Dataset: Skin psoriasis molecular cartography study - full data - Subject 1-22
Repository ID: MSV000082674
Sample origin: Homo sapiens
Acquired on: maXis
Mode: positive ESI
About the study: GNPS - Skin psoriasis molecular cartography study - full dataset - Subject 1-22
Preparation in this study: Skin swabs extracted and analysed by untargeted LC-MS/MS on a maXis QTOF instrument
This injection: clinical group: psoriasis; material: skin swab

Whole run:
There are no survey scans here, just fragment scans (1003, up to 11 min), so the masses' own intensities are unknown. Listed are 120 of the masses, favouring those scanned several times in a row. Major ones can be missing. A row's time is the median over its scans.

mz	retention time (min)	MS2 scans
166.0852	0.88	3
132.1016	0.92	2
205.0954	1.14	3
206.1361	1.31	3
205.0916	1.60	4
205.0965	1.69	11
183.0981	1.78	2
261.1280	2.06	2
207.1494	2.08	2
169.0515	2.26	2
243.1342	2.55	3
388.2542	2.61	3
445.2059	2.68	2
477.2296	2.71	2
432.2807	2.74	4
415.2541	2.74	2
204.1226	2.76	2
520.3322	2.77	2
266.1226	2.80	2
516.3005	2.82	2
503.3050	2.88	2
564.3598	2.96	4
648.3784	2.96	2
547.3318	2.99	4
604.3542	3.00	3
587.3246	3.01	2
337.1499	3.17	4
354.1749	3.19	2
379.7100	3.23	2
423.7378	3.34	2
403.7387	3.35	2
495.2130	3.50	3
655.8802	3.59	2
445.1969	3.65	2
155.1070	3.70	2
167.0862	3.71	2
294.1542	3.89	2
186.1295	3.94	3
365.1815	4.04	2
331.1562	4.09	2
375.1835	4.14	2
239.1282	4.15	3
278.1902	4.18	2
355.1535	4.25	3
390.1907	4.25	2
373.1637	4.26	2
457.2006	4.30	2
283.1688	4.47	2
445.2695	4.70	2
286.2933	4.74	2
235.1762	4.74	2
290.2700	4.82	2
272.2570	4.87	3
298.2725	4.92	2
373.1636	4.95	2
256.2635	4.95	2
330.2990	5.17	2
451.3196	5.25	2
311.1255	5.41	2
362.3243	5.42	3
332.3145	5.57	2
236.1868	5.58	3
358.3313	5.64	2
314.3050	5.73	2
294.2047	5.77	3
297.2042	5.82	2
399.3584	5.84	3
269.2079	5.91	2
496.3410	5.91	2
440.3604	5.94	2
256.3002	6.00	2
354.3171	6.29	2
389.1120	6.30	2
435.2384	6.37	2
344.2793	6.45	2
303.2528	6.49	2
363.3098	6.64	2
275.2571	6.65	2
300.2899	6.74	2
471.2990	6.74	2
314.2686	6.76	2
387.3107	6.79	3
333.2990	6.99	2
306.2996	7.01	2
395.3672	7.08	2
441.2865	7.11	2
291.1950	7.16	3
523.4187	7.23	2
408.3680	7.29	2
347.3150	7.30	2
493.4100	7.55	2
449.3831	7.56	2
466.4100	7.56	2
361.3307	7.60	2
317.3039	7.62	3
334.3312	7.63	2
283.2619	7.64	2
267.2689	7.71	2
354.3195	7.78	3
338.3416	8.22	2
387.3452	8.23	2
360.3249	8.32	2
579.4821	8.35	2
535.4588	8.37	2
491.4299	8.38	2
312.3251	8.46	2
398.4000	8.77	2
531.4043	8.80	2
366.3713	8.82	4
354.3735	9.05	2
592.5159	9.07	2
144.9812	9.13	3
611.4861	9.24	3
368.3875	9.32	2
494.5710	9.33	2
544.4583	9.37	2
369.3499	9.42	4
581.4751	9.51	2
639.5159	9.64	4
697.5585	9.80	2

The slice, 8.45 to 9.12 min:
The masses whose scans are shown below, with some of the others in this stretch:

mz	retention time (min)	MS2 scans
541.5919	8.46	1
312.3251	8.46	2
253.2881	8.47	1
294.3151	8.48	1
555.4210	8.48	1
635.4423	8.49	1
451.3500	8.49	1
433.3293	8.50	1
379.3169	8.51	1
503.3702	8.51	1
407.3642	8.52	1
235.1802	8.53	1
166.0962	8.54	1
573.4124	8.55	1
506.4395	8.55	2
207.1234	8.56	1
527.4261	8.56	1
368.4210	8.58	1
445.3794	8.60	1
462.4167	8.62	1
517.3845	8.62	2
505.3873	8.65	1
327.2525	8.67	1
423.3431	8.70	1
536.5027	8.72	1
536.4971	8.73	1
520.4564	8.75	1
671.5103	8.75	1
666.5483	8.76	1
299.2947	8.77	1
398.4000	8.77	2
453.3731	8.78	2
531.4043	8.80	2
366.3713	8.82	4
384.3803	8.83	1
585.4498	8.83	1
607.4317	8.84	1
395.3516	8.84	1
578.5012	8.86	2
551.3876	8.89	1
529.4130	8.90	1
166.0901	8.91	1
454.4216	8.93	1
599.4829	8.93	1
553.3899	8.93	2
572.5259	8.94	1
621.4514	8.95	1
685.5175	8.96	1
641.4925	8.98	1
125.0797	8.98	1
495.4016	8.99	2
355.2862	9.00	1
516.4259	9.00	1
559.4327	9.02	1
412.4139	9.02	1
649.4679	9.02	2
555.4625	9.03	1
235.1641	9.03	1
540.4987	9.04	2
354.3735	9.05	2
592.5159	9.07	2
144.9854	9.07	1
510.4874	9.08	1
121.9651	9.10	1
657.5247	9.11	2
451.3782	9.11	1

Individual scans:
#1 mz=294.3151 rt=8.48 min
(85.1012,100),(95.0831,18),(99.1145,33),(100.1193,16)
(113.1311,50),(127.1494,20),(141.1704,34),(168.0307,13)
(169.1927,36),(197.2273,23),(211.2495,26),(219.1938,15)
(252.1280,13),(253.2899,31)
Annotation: Composition C20H40N+; not identified further.

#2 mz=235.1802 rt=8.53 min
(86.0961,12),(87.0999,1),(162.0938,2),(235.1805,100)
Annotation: Likely formula C14H22N2O ([M+H]+, ion C14H23N2O+). Confidence 0.78.
Peak assignments: m/z 235.1805 C14H23N2O+ (precursor) | m/z 86.0961 C5H12N+ loss of C9H11NO

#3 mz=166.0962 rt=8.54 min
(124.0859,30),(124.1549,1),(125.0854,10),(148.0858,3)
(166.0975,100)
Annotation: Likely formula C8H11N3O ([M+H]+, ion C8H12N3O+). Confidence 0.98. Likely class: Organonitrogen compounds.
Structure candidates for C8H11N3O [M+H]+, most likely first: 0.05 N-(4,6-dimethylpyrimidin-2-yl)acetamide, CC(=O)Nc1nc(C)cc(C)n1 | 0.05 N-(2,5-dimethylpyrimidin-4-yl)acetamide, CC(=O)Nc1nc(C)ncc1C (in silico) | 0.90 other
Peak assignments: m/z 166.0975 C8H12N3O+ (precursor) | m/z 148.0858 C8H10N3+ loss of H2O | m/z 124.0859 C6H10N3+ loss of C2H2O

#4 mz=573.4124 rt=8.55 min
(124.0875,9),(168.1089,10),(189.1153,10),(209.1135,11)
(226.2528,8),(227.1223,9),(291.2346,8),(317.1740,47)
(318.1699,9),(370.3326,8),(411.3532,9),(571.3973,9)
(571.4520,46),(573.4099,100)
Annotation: Composition C33H58NaO6+; not identified further. This scan alone may not settle the call.

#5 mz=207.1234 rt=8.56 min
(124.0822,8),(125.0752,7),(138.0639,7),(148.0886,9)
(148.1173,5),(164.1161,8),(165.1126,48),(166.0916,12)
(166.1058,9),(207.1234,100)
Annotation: Composition C10H15N4O+; not identified further. This scan alone may not settle the call.

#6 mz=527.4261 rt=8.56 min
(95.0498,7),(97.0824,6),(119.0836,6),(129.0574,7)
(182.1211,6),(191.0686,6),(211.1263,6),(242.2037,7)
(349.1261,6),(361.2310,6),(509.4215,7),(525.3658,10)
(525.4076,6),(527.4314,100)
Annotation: Best ion formula, uncertain: C29H60NaO6+. Another ion of the same compound would help confirm this.

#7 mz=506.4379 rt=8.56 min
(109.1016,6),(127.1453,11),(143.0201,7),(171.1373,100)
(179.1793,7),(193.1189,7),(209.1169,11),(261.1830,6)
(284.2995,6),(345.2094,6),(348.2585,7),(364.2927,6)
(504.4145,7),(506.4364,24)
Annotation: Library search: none. Tentative formulas, best first: C28H60NO6+, score 0.16. Small ions: 109.1016 C8H13+.

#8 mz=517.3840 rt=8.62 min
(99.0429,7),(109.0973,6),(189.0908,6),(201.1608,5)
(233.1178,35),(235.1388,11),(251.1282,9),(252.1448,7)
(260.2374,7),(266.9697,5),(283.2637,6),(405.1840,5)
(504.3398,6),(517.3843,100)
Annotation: Composition C30H54NaO5+; not identified further. This scan alone may not settle the call.

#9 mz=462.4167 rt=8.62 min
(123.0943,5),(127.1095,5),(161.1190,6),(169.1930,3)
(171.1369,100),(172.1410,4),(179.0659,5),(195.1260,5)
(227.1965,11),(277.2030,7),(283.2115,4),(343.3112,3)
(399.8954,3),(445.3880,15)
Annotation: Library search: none. Tentative formulas, best first: C26H56NO5+, score 0.35. Mass differences fit NH3 to 445.3880.

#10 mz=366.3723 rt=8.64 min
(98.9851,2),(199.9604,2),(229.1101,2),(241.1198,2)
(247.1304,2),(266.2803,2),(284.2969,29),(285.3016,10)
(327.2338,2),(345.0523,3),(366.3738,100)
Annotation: Best ion formula, uncertain: C24H48NO+. This scan alone may not settle the call.

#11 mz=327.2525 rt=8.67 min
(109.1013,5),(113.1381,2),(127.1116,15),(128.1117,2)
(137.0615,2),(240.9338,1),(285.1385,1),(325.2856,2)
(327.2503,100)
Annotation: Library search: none. Tentative formulas, best first: C19H35O4+, score 0.30. Small ions: 109.1013 C8H13+.

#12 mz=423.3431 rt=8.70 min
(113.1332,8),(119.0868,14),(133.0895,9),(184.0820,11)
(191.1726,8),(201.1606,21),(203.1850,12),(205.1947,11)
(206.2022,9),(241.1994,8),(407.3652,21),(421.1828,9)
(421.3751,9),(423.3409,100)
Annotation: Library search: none. No confident formula. Small ions: 113.1332 C8H17+.

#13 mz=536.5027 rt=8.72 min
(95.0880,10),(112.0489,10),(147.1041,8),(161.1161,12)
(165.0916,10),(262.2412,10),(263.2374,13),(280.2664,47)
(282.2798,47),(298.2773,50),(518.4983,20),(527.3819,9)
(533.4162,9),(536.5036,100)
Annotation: Best ion formula, uncertain: C34H66NO3+.

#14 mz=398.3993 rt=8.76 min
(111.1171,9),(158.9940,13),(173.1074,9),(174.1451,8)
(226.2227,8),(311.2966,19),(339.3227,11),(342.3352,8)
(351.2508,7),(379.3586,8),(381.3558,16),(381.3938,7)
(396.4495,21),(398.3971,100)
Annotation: Best ion formula, uncertain: C25H52NO2+.

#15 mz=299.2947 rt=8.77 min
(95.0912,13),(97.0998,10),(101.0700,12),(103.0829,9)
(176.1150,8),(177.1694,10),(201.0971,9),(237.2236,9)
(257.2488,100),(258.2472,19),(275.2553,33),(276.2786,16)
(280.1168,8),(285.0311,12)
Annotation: Likely formula C19H38O2 ([M+H]+, ion C19H39O2+).

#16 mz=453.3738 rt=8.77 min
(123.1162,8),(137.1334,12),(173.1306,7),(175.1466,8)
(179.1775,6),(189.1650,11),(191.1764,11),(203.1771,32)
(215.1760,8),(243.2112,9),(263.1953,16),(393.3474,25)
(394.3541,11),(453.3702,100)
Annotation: Composition C31H49O2+; not identified further. This scan alone may not settle the call.

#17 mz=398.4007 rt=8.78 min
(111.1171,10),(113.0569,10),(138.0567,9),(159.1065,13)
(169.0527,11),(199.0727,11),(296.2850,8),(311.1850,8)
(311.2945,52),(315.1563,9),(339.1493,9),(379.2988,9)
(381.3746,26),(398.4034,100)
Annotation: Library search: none. Tentative formulas, best first: C25H52NO2+, score 0.73. If right, neutral C25H51NO2, [M+H]+. Under C25H52NO2+: assigned ions: 381.3746 C25H49O2+, 311.2945 C20H39O2+, 111.1171 C8H15+. Mass differences fit NH3 to 381.3746.

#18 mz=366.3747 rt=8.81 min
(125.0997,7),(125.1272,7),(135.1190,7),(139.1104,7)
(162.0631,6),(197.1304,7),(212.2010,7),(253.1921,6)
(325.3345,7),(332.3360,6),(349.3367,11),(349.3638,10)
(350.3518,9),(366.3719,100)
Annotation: Best ion formula, uncertain: C24H48NO+. This scan alone may not settle the call.

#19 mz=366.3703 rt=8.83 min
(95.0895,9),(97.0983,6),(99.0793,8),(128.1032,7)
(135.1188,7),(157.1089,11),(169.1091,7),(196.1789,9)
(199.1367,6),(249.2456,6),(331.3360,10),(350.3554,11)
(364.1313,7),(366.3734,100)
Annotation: Best ion formula, uncertain: C24H48NO+. This scan alone may not settle the call.

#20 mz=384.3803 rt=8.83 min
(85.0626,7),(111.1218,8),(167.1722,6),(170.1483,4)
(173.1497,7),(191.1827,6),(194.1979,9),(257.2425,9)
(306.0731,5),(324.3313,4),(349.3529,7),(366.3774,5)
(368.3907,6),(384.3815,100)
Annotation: Best ion formula, uncertain: C24H50NO2+. This scan alone may not settle the call.

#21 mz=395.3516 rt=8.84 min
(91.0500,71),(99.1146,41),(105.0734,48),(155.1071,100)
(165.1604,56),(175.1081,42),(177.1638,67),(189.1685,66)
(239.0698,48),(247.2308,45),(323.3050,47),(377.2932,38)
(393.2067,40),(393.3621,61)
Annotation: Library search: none. No confident formula. Small ions: 155.1071 C9H15O2+.

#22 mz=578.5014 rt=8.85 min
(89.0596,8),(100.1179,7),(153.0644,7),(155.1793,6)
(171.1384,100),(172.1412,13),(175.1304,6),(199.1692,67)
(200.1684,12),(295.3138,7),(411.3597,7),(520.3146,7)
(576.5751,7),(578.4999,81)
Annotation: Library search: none. No confident formula. Small ions: 171.1384 C10H19O2+, 155.1793 C11H23+, 89.0596 C4H9O2+.

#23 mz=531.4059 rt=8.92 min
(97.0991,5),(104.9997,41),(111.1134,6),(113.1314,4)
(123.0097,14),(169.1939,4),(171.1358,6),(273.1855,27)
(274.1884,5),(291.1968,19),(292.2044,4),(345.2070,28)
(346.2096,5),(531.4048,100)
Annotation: [M+H]+ of C30H58O5S; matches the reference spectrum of CCCCCCCCCCCCOC(=O)CCSCCC(=O)OCCCCCCC(O)CCCCC. Chain isomers are possible. Class: Carboxylic acids and derivatives.
Peak assignments: m/z 531.4048 C30H59O5S+ (precursor) | m/z 345.2070 C18H33O4S+ loss of C12H26O | m/z 169.1939 C12H25+ | m/z 123.0097 C3H7O3S+ | m/z 113.1314 C8H17+ | m/z 104.9997 C3H5O2S+

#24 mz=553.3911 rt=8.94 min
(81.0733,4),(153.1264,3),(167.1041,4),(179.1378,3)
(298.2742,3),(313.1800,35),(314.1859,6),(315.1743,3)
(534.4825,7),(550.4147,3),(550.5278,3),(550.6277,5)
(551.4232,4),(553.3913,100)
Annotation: [M+Na]+ of C30H58O5S; a weak lead is CCCCCCCCCCCCOC(=O)CCSCCC(=O)OCCCCCCC(O)CCCCC or something close to it. Another ion of the same compound would help confirm this. Confidence 0.67.
Peak assignments: m/z 553.3913 C30H58NaO5S+ (precursor) | m/z 167.1041 C8H16NaO2+ | m/z 153.1264 C10H17O+

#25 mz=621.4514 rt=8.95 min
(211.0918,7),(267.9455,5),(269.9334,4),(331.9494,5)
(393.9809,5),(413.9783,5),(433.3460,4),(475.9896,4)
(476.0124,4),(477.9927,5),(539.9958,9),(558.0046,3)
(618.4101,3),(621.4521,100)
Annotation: Best ion formula, uncertain: C38H62NaO5+. Another ion of the same compound would help confirm this.

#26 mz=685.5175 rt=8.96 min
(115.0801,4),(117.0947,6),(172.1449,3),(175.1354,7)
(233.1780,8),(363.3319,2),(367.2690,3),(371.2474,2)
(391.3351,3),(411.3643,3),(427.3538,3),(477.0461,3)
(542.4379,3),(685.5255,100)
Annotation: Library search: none. No confident formula.

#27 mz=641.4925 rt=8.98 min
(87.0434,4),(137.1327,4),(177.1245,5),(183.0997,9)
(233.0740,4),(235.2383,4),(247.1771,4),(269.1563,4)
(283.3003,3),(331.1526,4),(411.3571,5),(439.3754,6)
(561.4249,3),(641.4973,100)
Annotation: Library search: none. No confident formula. Small ions: 137.1327 C10H17+, 87.0434 C4H7O2+.

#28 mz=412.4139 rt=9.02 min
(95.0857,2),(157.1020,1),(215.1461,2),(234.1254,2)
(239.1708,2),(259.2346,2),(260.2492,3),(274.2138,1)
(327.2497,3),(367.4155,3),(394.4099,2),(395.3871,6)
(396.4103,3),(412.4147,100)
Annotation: Best ion formula, uncertain: C26H54NO2+.

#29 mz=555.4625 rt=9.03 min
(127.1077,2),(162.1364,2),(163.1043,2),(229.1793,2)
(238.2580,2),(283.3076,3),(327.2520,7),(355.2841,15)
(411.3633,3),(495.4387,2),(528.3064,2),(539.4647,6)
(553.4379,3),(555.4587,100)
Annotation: Best ion formula, uncertain: C33H63O6+.

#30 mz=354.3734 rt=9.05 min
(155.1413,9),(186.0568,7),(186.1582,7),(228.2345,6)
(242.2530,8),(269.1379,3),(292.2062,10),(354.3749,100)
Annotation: Best ion formula, uncertain: C23H48NO+. This scan alone may not settle the call.

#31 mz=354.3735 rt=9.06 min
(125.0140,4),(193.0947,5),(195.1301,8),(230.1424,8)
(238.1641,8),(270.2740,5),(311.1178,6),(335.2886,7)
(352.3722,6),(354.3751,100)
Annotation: Best ion formula, uncertain: C23H48NO+. This scan alone may not settle the call.

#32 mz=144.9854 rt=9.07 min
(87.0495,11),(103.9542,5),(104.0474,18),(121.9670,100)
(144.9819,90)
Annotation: Reads as inorganic or metal-containing ion. This scan alone may not settle the call. Confidence 0.56.

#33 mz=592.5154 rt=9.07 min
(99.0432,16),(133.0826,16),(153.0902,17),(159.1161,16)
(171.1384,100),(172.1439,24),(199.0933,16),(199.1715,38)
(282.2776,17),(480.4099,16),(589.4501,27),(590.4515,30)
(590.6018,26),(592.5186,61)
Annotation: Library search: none. No confident formula. Small ions: 171.1384 C10H19O2+, 159.1161 C12H15+.

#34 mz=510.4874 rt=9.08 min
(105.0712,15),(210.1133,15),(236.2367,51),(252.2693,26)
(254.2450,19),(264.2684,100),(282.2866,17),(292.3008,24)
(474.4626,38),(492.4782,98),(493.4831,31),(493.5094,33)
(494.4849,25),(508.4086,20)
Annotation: A weak lead: Cer 32:1;O2, C32H63NO3, [M+H]+. Confidence 0.50.
Peak assignments: m/z 492.4782 C32H62NO2+ loss of H2O | m/z 474.4626 C32H60NO+ loss of 2 H2O | m/z 292.3008 C20H38N+ | m/z 264.2684 C18H34N+ | m/z 252.2693 C17H34N+ | m/z 236.2367 C16H30N+

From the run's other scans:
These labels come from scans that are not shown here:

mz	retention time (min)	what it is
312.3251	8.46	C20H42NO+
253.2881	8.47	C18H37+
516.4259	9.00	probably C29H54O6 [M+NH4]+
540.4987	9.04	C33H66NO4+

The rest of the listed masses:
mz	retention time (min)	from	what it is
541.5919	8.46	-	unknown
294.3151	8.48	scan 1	probably C20H40N+
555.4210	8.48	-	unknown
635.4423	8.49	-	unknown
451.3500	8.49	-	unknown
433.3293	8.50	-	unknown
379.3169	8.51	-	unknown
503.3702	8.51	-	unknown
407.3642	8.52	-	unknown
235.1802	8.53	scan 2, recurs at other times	probably C14H22N2O [M+H]+ (perhaps background, or a peak's tail)
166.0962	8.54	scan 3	probably C8H11N3O [M+H]+
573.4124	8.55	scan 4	probably C33H58NaO6+
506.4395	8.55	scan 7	unknown
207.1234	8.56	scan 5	probably C10H15N4O+
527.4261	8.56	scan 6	tentatively C29H60NaO6+
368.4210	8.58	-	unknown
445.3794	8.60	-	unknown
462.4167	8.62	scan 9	unknown
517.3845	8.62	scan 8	probably C30H54NaO5+
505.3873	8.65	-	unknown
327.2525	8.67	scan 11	unknown
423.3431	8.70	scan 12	unknown
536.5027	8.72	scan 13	tentatively C34H66NO3+
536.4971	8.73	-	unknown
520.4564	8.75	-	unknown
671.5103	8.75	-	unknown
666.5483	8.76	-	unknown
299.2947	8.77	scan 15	probably C19H38O2 [M+H]+
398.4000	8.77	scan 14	tentatively C25H52NO2+
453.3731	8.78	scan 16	probably C31H49O2+
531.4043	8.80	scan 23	putatively CCCCCCCCCCCCOC(=O)CCSCCC(=O)OCCCCCCC(O)CCCCC or an isomer, C30H58O5S [M+H]+, usually a lab contaminant
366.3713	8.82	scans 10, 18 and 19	tentatively C24H48NO+
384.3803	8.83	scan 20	tentatively C24H50NO2+
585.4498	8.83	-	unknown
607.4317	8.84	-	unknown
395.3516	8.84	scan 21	unknown
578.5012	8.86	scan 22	unknown
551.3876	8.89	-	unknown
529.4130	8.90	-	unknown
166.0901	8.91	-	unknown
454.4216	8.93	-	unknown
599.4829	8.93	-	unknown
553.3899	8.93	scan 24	tentatively CCCCCCCCCCCCOC(=O)CCSCCC(=O)OCCCCCCC(O)CCCCC or an isomer, C30H58O5S [M+Na]+, usually a lab contaminant
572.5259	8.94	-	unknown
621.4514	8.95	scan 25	tentatively C38H62NaO5+
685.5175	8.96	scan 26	unknown
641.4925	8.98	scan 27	unknown
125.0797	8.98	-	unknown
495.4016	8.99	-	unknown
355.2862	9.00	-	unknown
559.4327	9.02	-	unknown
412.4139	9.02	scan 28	tentatively C26H54NO2+
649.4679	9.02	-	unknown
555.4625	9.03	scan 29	tentatively C33H63O6+
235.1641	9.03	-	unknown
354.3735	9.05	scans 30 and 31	tentatively C23H48NO+
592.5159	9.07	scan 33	unknown
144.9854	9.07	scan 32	probably an inorganic or metal-containing ion
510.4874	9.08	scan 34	tentatively Cer 32:1;O2, C32H63NO3 [M+H]+
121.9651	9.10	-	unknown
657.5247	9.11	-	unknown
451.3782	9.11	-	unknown